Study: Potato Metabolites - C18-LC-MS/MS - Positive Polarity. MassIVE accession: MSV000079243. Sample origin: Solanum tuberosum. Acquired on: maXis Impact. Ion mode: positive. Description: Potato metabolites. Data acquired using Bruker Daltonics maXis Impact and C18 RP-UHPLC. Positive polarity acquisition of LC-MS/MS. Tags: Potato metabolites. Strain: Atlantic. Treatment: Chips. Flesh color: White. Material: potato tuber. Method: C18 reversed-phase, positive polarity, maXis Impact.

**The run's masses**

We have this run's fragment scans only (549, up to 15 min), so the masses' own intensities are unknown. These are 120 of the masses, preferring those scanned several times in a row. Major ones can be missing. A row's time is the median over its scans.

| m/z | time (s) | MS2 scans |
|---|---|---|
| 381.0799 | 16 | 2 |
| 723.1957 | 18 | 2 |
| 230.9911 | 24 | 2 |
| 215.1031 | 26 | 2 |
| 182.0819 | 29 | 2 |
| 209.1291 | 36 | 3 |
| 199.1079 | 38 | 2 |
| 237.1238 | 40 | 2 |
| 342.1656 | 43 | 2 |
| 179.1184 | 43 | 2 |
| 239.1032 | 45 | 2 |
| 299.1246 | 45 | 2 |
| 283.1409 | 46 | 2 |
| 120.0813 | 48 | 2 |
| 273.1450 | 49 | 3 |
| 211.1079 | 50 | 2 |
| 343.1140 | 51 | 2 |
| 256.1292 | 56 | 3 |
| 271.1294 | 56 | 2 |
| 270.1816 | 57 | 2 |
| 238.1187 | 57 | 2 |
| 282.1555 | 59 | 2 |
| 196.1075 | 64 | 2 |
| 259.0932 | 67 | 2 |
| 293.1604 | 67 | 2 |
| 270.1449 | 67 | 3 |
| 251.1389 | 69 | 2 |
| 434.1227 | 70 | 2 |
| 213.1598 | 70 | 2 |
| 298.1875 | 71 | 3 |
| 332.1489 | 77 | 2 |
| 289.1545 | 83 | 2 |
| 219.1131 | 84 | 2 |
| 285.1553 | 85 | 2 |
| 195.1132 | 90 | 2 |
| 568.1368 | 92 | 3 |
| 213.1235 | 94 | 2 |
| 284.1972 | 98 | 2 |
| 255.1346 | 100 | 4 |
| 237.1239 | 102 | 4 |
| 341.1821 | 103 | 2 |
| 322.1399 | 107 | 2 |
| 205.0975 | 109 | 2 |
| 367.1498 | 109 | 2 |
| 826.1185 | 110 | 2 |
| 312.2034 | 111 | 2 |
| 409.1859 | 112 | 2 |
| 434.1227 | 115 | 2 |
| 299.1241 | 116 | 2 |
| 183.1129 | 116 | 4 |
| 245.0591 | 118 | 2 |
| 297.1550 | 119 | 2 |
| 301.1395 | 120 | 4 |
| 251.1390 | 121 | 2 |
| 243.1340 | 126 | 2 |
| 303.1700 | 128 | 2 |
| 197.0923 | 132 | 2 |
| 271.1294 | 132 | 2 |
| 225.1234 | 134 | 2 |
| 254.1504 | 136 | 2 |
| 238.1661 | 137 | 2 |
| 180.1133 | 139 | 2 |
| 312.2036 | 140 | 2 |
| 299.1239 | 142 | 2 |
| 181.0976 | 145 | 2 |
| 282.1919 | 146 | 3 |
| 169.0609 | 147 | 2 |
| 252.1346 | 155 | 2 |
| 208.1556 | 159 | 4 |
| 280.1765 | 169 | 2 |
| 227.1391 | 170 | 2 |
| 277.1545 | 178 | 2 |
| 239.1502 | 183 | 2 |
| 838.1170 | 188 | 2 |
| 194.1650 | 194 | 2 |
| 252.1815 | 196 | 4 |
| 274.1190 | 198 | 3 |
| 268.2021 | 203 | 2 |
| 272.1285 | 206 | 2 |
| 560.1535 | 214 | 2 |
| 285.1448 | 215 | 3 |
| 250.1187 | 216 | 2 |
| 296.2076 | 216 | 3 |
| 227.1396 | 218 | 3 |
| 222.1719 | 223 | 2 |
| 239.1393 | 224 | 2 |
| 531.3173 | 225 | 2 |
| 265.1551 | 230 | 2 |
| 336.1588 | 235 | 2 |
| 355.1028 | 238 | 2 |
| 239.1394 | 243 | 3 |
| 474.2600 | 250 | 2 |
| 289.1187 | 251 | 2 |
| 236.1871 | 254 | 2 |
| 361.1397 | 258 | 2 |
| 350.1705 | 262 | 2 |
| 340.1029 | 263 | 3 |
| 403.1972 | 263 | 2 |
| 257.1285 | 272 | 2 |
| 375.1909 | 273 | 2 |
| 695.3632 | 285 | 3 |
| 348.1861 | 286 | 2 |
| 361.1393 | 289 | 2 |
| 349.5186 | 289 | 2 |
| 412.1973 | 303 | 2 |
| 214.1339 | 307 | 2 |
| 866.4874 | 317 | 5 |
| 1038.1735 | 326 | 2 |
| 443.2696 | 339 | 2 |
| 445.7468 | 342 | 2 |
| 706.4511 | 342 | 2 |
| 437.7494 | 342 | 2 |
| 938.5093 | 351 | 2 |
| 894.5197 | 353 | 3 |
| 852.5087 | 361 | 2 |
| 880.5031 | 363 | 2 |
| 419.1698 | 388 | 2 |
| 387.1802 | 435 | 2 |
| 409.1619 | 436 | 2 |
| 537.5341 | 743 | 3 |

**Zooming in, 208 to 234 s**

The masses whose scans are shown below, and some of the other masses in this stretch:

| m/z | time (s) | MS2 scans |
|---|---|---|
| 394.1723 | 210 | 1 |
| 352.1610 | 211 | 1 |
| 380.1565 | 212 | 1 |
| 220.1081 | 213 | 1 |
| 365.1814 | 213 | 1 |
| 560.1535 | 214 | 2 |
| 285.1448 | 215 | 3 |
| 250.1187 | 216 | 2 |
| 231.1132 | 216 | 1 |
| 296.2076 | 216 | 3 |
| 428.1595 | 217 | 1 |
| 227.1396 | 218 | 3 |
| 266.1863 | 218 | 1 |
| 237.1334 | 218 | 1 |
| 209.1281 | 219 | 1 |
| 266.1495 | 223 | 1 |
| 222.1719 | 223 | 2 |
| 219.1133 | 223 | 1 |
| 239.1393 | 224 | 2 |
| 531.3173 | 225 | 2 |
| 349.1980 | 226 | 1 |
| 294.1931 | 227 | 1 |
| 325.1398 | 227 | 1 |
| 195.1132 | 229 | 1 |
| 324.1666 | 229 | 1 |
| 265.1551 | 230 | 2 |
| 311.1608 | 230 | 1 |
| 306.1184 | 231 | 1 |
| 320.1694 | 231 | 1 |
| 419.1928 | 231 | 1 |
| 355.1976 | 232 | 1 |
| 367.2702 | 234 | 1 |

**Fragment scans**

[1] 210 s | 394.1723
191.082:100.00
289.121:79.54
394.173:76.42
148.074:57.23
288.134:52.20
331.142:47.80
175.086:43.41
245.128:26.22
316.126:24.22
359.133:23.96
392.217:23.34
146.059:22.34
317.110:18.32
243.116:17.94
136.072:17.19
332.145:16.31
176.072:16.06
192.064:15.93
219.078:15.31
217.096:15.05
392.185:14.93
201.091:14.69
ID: Ion formula probably C17H24N5O6+. Confidence 0.59.
Peaks: 394.173 = C17H24N5O6+ (precursor); 359.133 = C17H19N4O5+ loss of H2O + NH3; 331.142 = C16H19N4O4+ loss of CH5NO2; 317.110 = C14H15N5O4+•; 316.126 = C11H18N5O6+ loss of C6H6; 288.134 = C15H18N3O3+; 245.128 = C14H17N2O2+; 219.078 = C14H9N3+•; 201.091 = C13H13O2+; 191.082 = C10H11N2O2+; 175.086 = C10H11N2O+; 146.059 = C9H8NO+; 136.072 = C3H10N3O3+

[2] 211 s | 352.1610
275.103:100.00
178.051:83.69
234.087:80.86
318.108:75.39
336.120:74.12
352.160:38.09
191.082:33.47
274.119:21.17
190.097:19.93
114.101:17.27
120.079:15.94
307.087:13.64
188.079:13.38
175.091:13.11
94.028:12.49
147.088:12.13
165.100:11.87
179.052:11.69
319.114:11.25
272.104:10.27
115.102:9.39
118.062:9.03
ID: Fragments with one fitting formula: 114.101 C5H12N3+.

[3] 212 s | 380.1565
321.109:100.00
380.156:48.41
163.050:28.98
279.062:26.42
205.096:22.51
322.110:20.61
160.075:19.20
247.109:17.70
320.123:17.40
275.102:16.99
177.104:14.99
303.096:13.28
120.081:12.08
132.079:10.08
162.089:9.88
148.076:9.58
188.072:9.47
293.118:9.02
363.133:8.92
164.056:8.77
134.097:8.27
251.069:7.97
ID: Likely formula C16H21N5O6 ([M+H]+, ion C16H22N5O6+). Confidence 0.76.
Peaks: 380.156 = C16H22N5O6+ (precursor); 321.109 = C15H17N2O6+ loss of CH5N3; 320.123 = C15H18N3O5+ loss of CH4N2O; 279.062 = C12H11N2O6+; 275.102 = C14H15N2O4+; 247.109 = C13H15N2O3+; 163.050 = C8H7N2O2+; 160.075 = C10H10NO+; 148.076 = C9H10NO+; 134.097 = C9H12N+; 120.081 = C8H10N+

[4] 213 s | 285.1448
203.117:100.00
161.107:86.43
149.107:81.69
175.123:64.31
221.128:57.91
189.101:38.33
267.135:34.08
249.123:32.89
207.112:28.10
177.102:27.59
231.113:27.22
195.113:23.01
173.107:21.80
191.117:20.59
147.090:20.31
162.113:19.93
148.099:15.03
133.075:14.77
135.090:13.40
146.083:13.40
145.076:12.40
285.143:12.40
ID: Likely formula C13H20N2O5 ([M+H]+, ion C13H21N2O5+). Confidence 0.93.
Peaks: 285.143 = C13H21N2O5+ (precursor); 267.135 = C13H19N2O4+ loss of H2O; 249.123 = C13H17N2O3+ loss of 2 H2O; 231.113 = C13H15N2O2+ loss of 3 H2O; 221.128 = C12H17N2O2+ loss of CH2O2 + H2O; 207.112 = C11H15N2O2+ loss of C2H6O3; 203.117 = C12H15N2O+; 195.113 = C10H15N2O2+ loss of C3H6O3; 191.117 = C11H15N2O+ loss of C2H6O4; 189.101 = C11H13N2O+; 177.102 = C10H13N2O+; 175.123 = C11H15N2+; 173.107 = C11H13N2+; 161.107 = C10H13N2+; 149.107 = C9H13N2+; 148.099 = C9H12N2+•; 146.083 = C9H10N2+•; 145.076 = C9H9N2+; 133.075 = C8H9N2+

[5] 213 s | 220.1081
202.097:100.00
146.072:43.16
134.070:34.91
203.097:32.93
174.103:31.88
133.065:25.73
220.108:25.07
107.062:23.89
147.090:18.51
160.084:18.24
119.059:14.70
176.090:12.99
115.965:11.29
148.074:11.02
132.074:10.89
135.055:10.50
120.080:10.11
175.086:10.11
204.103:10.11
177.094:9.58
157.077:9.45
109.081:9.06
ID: Likely formula C11H13N3O2 ([M+H]+, ion C11H14N3O2+). Confidence 0.91.
Peaks: 220.108 = C11H14N3O2+ (precursor); 202.097 = C11H12N3O+ loss of H2O; 175.086 = C10H11N2O+ loss of CH3NO; 174.103 = C10H12N3+ loss of CH2O2; 157.077 = C10H9N2+ loss of CH5NO2; 146.072 = C8H8N3+ loss of C3H6O2; 135.055 = C7H7N2O+ loss of C4H7NO; 134.070 = C7H8N3+ loss of C4H6O2; 133.065 = C9H9O+ loss of C2H5N3O; 120.080 = C8H10N+

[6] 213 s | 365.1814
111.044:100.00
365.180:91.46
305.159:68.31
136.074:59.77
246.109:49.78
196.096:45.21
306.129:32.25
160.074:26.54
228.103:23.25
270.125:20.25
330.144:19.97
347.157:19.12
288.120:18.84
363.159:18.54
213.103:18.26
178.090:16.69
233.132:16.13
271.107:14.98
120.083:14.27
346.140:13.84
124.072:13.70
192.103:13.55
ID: Neutral losses: H2O + NH3 to 330.144, C2H4O2 to 305.159.

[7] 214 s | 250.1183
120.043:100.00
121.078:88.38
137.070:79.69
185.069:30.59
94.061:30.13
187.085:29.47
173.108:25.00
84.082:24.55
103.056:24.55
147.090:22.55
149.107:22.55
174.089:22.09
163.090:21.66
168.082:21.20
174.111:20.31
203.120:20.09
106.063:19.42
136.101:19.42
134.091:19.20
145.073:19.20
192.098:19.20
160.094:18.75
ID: Ion formula probably C12H16N3O3+. This scan alone may not settle the call.

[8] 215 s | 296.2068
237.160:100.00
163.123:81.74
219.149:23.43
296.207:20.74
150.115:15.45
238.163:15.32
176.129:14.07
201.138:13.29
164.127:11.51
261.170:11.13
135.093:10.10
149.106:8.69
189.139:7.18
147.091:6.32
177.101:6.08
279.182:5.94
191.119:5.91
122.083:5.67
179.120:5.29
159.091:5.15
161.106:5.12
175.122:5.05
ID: Formula candidates: C14H26N5O2+ 0.40. Neutral losses: H2O + NH3 to 261.170. Fragments with one fitting formula: 163.123 C10H15N2+.

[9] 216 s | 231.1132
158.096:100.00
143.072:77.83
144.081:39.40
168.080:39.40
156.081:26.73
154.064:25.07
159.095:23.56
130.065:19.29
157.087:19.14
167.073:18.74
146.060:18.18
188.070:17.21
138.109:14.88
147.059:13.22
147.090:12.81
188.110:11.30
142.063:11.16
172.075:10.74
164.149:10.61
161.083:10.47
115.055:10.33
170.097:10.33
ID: [M+H]+ of C13H14N2O2; best candidate, uncertain: Tetrahydroharman-3-carboxylic acid, CC1NC(C(=O)O)Cc2c1[nH]c1ccccc21. Confidence 0.69. Likely class: Harmala alkaloids.
Peaks: 188.070 = C11H10NO2+ loss of C2H5N; 172.075 = C11H10NO+ loss of C2H5NO; 170.097 = C12H12N+ loss of CH3NO2; 168.080 = C12H10N+ loss of CH5NO2; 167.073 = C12H9N+•; 161.083 = C10H11NO+•; 158.096 = C11H12N+ loss of C2H3NO2; 156.081 = C11H10N+ loss of C2H5NO2; 154.064 = C11H8N+ loss of C2H7NO2; 146.060 = C9H8NO+ loss of C4H7NO; 144.081 = C10H10N+ loss of C3H5NO2; 143.072 = C10H9N+•; 130.065 = C9H8N+; 115.055 = C9H7+
Candidates for C13H14N2O2 [M+H]+, with the chance of each: 0.69 Tetrahydroharman-3-carboxylic acid, CC1NC(C(=O)O)Cc2c1[nH]c1ccccc21; 0.04 CC1c2c([nH]c3ccccc23)CNC1C(=O)O; 0.27 something else

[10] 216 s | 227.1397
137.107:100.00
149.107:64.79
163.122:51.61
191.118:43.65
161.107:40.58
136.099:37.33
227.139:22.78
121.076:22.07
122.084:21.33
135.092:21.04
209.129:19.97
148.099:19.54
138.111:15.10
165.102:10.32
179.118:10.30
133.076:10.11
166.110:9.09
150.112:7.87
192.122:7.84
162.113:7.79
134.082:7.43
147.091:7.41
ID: Likely formula C11H18N2O3 ([M+H]+, ion C11H19N2O3+). Confidence 0.99. Likely class: Diazines.
Peaks: 227.139 = C11H19N2O3+ (precursor); 209.129 = C11H17N2O2+ loss of H2O; 191.118 = C11H15N2O+ loss of 2 H2O; 179.118 = C10H15N2O+ loss of CH4O2; 165.102 = C9H13N2O+ loss of C2H6O2; 163.122 = C10H15N2+ loss of CH2O2 + H2O; 161.107 = C10H13N2+; 149.107 = C9H13N2+ loss of C2H6O3; 148.099 = C9H12N2+•; 137.107 = C8H13N2+ loss of C3H6O3; 136.099 = C8H12N2+•; 135.092 = C8H11N2+ loss of C3H8O3; 133.076 = C8H9N2+; 122.084 = C7H10N2+•; 121.076 = C7H9N2+

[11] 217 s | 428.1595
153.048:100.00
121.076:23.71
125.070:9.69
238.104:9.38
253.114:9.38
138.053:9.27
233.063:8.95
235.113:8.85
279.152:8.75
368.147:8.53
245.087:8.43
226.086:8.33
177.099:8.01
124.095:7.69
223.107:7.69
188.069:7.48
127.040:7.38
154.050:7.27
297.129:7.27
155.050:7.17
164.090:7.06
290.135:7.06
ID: Fragments with one fitting formula: 121.076 C7H9N2+.

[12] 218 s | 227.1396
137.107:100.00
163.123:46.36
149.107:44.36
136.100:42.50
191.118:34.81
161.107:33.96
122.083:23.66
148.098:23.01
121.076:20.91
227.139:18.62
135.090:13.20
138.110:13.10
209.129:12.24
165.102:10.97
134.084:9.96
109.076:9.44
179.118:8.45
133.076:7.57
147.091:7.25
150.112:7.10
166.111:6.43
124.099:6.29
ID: Likely formula C11H18N2O3 ([M+H]+, ion C11H19N2O3+). Confidence 1.00. Likely class: Diazines.
Peaks: 227.139 = C11H19N2O3+ (precursor); 209.129 = C11H17N2O2+ loss of H2O; 191.118 = C11H15N2O+ loss of 2 H2O; 179.118 = C10H15N2O+ loss of CH4O2; 165.102 = C9H13N2O+ loss of C2H6O2; 163.123 = C10H15N2+ loss of CH2O2 + H2O; 161.107 = C10H13N2+; 149.107 = C9H13N2+ loss of C2H6O3; 148.098 = C9H12N2+•; 137.107 = C8H13N2+ loss of C3H6O3; 136.100 = C8H12N2+•; 135.090 = C8H11N2+ loss of C3H8O3; 133.076 = C8H9N2+; 122.083 = C7H10N2+•; 121.076 = C7H9N2+; 109.076 = C6H9N2+

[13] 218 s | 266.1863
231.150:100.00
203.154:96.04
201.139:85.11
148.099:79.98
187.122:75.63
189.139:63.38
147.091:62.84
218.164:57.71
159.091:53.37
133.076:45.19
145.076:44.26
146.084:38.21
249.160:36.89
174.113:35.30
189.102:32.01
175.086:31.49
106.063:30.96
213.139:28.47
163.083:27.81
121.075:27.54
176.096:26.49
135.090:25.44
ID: Ion formula probably C14H24N3O2+. Confidence 0.56.
Peaks: 249.160 = C14H21N2O2+ loss of NH3; 231.150 = C14H19N2O+ loss of H2O + NH3; 218.164 = C13H20N3+ loss of CH4O2; 213.139 = C14H17N2+ loss of 2 H2O + NH3; 203.154 = C13H19N2+ loss of CH5NO2; 201.139 = C13H17N2+; 189.139 = C12H17N2+ loss of C2H7NO2; 189.102 = C11H13N2O+; 187.122 = C12H15N2+; 148.099 = C9H12N2+•; 146.084 = C9H10N2+•; 145.076 = C9H9N2+; 133.076 = C8H9N2+; 121.075 = C7H9N2+

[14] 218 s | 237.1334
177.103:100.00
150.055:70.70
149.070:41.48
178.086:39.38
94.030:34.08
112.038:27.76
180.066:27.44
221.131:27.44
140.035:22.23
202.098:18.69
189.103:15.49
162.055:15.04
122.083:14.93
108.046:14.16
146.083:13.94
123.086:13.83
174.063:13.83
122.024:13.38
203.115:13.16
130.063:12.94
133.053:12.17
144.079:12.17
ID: Ion formula probably C11H17N4O2+. This spectrum alone may not be enough to confirm it. Confidence 0.79.
Peaks: 202.098 = C11H12N3O+ loss of H2O + NH3; 178.086 = C10H12NO2+ loss of CH5N3; 177.103 = C10H13N2O+ loss of CH4N2O; 162.055 = C9H8NO2+ loss of C2H9N3; 150.055 = C8H8NO2+ loss of C3H9N3; 149.070 = C8H9N2O+ loss of C3H8N2O; 146.083 = C9H10N2+•; 133.053 = C8H7NO+•; 122.083 = C7H10N2+•; 122.024 = C6H4NO2+; 112.038 = C5H6NO2+; 108.046 = C6H6NO+; 94.030 = C5H4NO+

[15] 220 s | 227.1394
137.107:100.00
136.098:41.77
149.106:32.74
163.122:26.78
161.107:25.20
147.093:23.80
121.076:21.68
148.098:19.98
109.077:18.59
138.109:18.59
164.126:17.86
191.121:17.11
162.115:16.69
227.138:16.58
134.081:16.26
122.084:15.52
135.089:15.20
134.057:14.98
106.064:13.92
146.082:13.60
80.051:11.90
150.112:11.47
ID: Likely formula C11H18N2O3 ([M+H]+, ion C11H19N2O3+). Confidence 0.95. Likely class: Diazines.
Peaks: 227.138 = C11H19N2O3+ (precursor); 163.122 = C10H15N2+ loss of CH2O2 + H2O; 162.115 = C10H14N2+•; 161.107 = C10H13N2+; 149.106 = C9H13N2+ loss of C2H6O3; 146.082 = C6H12NO3+ loss of C5H7N; 137.107 = C8H13N2+ loss of C3H6O3; 134.081 = C5H12NO3+ loss of C6H7N; 122.084 = C7H10N2+•; 121.076 = C7H9N2+; 109.077 = C6H9N2+; 106.064 = C7H8N+

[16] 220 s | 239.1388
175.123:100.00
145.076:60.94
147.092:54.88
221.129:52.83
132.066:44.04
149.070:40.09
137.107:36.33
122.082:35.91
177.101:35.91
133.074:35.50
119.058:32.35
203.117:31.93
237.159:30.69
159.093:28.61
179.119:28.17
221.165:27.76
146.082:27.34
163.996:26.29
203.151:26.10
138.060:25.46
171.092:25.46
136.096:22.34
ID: Likely formula C12H18N2O3 ([M+H]+, ion C12H19N2O3+). Confidence 0.76.
Peaks: 221.129 = C12H17N2O2+ loss of H2O; 203.117 = C12H15N2O+ loss of 2 H2O; 177.101 = C10H13N2O+ loss of C2H6O2; 175.123 = C11H15N2+ loss of CH2O2 + H2O; 171.092 = C11H11N2+; 149.070 = C8H9N2O+ loss of C4H10O2; 145.076 = C9H9N2+; 137.107 = C8H13N2+; 136.096 = C5H14NO3+; 132.066 = C5H10NO3+; 122.082 = C4H12NO3+

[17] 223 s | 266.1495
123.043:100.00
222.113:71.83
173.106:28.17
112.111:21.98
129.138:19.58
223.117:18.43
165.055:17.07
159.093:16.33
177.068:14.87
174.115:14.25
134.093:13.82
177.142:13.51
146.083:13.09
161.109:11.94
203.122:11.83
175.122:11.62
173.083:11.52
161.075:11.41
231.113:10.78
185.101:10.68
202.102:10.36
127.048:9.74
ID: Formula candidates: C13H20N3O3+ 0.50. If C13H20N3O3+: assigned ions: 231.113 C13H15N2O2+, 222.113 C12H16NO3+, 175.122 C11H15N2+, 173.106 C11H13N2+, 165.055 C9H9O3+, 159.093 C10H11N2+, 134.093 C4H12N3O2+, 129.138 C7H17N2+, 123.043 C7H7O2+, 112.111 C7H14N+. Neutral losses: H2O + NH3 to 231.113.

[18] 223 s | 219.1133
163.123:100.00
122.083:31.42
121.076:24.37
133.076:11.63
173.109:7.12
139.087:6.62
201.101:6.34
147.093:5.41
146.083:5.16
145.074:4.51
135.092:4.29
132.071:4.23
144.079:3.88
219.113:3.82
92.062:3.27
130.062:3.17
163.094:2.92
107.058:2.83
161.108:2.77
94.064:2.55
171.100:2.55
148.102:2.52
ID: Ion formula probably C12H15N2O2+. This spectrum alone may not be enough to confirm it. Confidence 0.68.
Peaks: 219.113 = C12H15N2O2+ (precursor); 201.101 = C12H13N2O+ loss of H2O; 163.123 = C10H15N2+ loss of C2O2; 139.087 = C7H11N2O+ loss of C5H4O; 135.092 = C8H11N2+ loss of C4H4O2; 133.076 = C8H9N2+ loss of C4H6O2; 122.083 = C7H10N2+•; 121.076 = C7H9N2+ loss of C5H6O2

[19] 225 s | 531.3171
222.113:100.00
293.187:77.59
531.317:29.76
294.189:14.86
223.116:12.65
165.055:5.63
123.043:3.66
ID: [M+H]+ of C28H42N4O6, probably Kukoamine A, O=C(CCc1ccc(O)c(O)c1)NCCCNCCCCNCCCNC(=O)CCc1ccc(O)c(O)c1. Confidence 0.80. Likely class: Phenols.
Peaks: 531.317 = C28H43N4O6+ (precursor); 293.187 = C16H25N2O3+; 222.113 = C12H16NO3+; 165.055 = C9H9O3+
Candidates for C28H42N4O6 [M+H]+, with the chance of each: 0.80 Kukoamine A, O=C(CCc1ccc(O)c(O)c1)NCCCNCCCCNCCCNC(=O)CCc1ccc(O)c(O)c1; 0.14 Kukoamine B, NCCCN(CCCCNCCCNC(=O)CCc1ccc(O)c(O)c1)C(=O)CCc1ccc(O)c(O)c1; 0.06 something else

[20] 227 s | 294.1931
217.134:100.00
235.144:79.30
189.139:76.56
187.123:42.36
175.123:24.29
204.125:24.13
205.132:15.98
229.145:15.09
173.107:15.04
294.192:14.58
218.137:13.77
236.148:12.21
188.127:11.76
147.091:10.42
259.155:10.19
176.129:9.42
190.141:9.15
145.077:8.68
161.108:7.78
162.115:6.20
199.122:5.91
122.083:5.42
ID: Neutral losses: H2O + NH3 to 259.155.

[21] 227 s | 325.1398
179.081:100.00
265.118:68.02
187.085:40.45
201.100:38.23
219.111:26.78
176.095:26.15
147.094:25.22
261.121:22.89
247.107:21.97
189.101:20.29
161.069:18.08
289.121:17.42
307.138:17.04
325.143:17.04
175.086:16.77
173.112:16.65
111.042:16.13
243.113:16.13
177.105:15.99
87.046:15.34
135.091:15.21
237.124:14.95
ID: Neutral losses: C2H4O2 to 265.118, C6H10O4 to 179.081. Fragments with one fitting formula: 135.091 C8H11N2+.

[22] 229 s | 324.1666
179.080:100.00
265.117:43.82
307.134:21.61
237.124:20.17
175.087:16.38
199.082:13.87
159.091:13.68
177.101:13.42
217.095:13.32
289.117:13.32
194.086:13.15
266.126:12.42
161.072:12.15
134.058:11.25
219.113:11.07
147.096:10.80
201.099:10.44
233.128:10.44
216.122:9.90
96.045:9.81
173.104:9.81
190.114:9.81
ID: Formula candidates: C14H22N5O4+ 0.11. Fragments with one fitting formula: 159.091 C10H11N2+, 96.045 C5H6NO+.

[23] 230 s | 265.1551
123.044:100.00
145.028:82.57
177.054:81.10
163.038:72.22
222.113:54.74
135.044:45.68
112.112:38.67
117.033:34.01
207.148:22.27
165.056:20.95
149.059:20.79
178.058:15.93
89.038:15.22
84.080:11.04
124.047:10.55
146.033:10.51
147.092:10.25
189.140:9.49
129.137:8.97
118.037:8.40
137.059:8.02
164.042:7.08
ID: Likely formula C14H20N2O3 ([M+H]+, ion C14H21N2O3+). Confidence 0.77.
Peaks: 222.113 = C12H16NO3+ loss of C2H5N; 207.148 = C12H19N2O+ loss of C2H2O2; 189.140 = C12H17N2+ loss of C2H4O3; 177.054 = C10H9O3+ loss of C4H12N2; 165.056 = C12H7N+•; 163.038 = C9H7O3+; 149.059 = C9H9O2+; 145.028 = C9H5O2+; 137.059 = C8H9O2+; 135.044 = C8H7O2+; 123.044 = C7H7O2+; 117.033 = C8H5O+; 112.112 = C7H14N+; 89.038 = C7H5+; 84.080 = C5H10N+
Candidates for C14H20N2O3 [M+H]+, with the chance of each: 0.15 N-(5-aminopentyl)-3-(3,4-dihydroxyphenyl)prop-2-enamide, NCCCCCNC(=O)C=Cc1ccc(O)c(O)c1 (in silico); 0.85 something else

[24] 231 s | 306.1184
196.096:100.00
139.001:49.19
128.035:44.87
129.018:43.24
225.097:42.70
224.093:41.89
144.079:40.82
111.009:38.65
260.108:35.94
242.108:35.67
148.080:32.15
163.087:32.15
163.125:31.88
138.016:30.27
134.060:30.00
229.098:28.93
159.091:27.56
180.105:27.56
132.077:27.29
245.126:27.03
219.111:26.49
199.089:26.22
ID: Ion formula probably C12H20NO8+.

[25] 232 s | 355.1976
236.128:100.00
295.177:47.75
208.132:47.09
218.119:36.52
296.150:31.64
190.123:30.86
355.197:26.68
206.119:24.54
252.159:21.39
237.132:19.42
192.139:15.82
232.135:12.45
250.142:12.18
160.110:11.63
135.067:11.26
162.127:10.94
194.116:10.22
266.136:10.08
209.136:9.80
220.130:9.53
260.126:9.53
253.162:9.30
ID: Formula candidates: C16H27N4O5+ 0.11. Neutral losses: C2H4O2 to 295.177.

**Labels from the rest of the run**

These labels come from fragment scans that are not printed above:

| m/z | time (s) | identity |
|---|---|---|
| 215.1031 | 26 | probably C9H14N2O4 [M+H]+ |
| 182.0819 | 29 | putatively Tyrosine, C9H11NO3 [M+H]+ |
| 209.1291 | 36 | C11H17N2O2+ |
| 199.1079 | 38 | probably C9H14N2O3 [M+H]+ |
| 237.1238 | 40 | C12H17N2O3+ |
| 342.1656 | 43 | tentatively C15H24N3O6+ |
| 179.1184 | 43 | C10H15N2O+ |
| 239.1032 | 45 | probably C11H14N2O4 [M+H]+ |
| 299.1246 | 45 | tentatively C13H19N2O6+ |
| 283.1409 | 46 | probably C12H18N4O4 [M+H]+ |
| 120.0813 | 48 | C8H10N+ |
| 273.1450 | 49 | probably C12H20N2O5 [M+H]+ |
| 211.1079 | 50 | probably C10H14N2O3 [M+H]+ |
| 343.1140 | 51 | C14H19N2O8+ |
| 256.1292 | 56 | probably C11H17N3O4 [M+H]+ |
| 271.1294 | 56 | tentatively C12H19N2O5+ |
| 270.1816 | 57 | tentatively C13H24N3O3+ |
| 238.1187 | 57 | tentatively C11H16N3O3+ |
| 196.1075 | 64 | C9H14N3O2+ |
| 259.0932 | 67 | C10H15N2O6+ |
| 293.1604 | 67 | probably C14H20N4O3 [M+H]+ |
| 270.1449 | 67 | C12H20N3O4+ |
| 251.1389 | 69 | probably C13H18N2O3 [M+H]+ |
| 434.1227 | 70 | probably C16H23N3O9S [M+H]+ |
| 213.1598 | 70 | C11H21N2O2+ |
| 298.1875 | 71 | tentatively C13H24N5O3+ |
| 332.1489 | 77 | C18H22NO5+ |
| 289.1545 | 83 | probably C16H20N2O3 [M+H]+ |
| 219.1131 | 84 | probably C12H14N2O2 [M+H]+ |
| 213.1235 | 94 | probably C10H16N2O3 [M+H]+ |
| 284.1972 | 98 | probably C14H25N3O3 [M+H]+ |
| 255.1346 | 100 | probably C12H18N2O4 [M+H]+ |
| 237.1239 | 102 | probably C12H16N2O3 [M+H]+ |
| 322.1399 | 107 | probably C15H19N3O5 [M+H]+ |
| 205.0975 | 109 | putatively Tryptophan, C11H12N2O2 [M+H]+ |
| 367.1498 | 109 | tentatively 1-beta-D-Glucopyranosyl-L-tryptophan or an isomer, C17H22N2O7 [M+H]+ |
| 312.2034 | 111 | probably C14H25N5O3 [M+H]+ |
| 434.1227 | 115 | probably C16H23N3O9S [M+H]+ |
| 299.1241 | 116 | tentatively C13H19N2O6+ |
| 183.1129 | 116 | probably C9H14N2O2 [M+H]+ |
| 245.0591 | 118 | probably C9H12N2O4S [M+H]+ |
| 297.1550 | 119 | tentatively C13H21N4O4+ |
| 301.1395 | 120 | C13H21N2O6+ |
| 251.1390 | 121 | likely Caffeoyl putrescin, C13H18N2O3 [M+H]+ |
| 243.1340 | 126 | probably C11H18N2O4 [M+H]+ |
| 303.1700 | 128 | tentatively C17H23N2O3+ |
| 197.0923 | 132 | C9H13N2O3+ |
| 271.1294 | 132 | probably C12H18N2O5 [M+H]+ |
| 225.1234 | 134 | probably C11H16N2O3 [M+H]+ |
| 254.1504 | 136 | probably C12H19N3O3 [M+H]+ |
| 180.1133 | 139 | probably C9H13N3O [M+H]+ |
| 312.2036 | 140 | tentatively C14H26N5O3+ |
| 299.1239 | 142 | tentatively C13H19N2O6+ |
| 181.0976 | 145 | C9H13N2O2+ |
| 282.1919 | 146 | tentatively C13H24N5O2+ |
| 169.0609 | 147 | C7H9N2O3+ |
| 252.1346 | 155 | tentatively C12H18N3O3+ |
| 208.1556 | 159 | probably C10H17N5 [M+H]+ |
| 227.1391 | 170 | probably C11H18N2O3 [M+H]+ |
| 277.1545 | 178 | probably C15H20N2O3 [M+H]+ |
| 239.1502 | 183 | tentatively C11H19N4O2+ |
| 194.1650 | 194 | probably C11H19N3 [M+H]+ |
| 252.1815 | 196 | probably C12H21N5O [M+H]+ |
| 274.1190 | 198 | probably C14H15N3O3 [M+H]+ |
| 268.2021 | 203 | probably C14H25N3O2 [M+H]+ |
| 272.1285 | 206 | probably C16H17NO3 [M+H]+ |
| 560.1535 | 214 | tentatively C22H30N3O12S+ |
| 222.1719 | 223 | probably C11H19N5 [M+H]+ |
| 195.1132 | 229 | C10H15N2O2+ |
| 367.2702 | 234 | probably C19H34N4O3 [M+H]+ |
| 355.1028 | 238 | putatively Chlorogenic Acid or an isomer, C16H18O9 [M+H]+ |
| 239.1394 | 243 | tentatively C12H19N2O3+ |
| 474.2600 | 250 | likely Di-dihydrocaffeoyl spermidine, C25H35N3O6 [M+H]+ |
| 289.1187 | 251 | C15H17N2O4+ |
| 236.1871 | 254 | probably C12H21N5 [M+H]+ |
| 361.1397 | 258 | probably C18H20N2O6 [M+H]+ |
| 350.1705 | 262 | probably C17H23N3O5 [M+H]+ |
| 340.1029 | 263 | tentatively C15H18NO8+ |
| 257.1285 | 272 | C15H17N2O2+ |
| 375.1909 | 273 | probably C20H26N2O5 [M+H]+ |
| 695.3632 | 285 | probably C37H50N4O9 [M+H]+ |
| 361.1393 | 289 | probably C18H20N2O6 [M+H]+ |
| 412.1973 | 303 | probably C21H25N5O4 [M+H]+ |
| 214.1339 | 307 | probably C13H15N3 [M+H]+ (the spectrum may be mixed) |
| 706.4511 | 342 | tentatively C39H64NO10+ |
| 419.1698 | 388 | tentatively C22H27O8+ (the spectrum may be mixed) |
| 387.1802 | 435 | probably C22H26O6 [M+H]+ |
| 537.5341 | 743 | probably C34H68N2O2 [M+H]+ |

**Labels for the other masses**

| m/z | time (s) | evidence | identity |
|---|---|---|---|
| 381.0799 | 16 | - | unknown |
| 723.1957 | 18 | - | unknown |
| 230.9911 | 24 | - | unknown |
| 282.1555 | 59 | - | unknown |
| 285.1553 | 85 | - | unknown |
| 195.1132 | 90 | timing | probably [M+H-H2O]+ of the molecule that gives 213.1235 (C10H16N2O3) |
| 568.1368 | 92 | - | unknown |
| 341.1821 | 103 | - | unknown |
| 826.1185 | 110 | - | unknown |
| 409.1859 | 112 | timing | probably [2M+H]+ of the molecule that gives 205.0975 (putatively Tryptophan) |
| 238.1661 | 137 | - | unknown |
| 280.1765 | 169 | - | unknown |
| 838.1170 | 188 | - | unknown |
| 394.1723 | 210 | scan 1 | tentatively C17H24N5O6+ |
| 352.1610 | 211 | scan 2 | unknown |
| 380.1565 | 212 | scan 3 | probably C16H21N5O6 [M+H]+ |
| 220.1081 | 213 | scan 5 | probably C11H13N3O2 [M+H]+ |
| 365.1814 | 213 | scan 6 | unknown |
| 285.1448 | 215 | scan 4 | probably C13H20N2O5 [M+H]+ |
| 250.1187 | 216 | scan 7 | tentatively C12H16N3O3+ |
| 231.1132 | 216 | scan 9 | tentatively Tetrahydroharman-3-carboxylic acid, C13H14N2O2 [M+H]+ |
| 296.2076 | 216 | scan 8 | unknown |
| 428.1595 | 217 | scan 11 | unknown |
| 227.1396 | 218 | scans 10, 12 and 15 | probably C11H18N2O3 [M+H]+ |
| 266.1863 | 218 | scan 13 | tentatively C14H24N3O2+ |
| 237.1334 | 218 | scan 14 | tentatively C11H17N4O2+ |
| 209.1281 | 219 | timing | probably [M+H-H2O]+ of the molecule that gives 227.1396 (C11H18N2O3) |
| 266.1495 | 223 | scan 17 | unknown |
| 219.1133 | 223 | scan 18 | tentatively C12H15N2O2+ |
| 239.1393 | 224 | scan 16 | probably C12H18N2O3 [M+H]+ |
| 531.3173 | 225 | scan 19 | likely Kukoamine A, C28H42N4O6 [M+H]+ |
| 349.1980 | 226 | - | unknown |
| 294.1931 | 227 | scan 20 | unknown |
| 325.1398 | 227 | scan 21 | unknown |
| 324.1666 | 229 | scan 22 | unknown |
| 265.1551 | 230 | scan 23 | probably C14H20N2O3 [M+H]+ |
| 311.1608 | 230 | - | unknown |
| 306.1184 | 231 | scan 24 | tentatively C12H20NO8+ |
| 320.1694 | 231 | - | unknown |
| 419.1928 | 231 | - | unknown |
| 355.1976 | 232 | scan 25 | unknown |
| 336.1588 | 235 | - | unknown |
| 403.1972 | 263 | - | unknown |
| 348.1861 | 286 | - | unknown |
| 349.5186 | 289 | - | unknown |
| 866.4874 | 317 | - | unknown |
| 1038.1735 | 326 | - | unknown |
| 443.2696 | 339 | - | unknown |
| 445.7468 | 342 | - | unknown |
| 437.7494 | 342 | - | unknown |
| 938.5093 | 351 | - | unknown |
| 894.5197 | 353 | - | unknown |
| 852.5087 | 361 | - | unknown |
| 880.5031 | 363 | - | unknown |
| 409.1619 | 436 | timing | probably [M+Na]+ of the molecule that gives 387.1802 (C22H26O6) |

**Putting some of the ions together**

- At 94 s, 2 masses probably come from one molecule, C10H16N2O3: 213.1235 [M+H]+ and 195.1132 [M+H-H2O]+.
- At 109 s, 2 masses probably come from one molecule, putatively Tryptophan (C11H12N2O2): 205.0975 [M+H]+ and 409.1859 [2M+H]+.
- At 218 s, 2 masses probably come from one molecule, C11H18N2O3: 227.1396 [M+H]+ and 209.1281 [M+H-H2O]+.
- At 435 s, 2 masses probably come from one molecule, C22H26O6: 387.1802 [M+H]+ and 409.1619 [M+Na]+.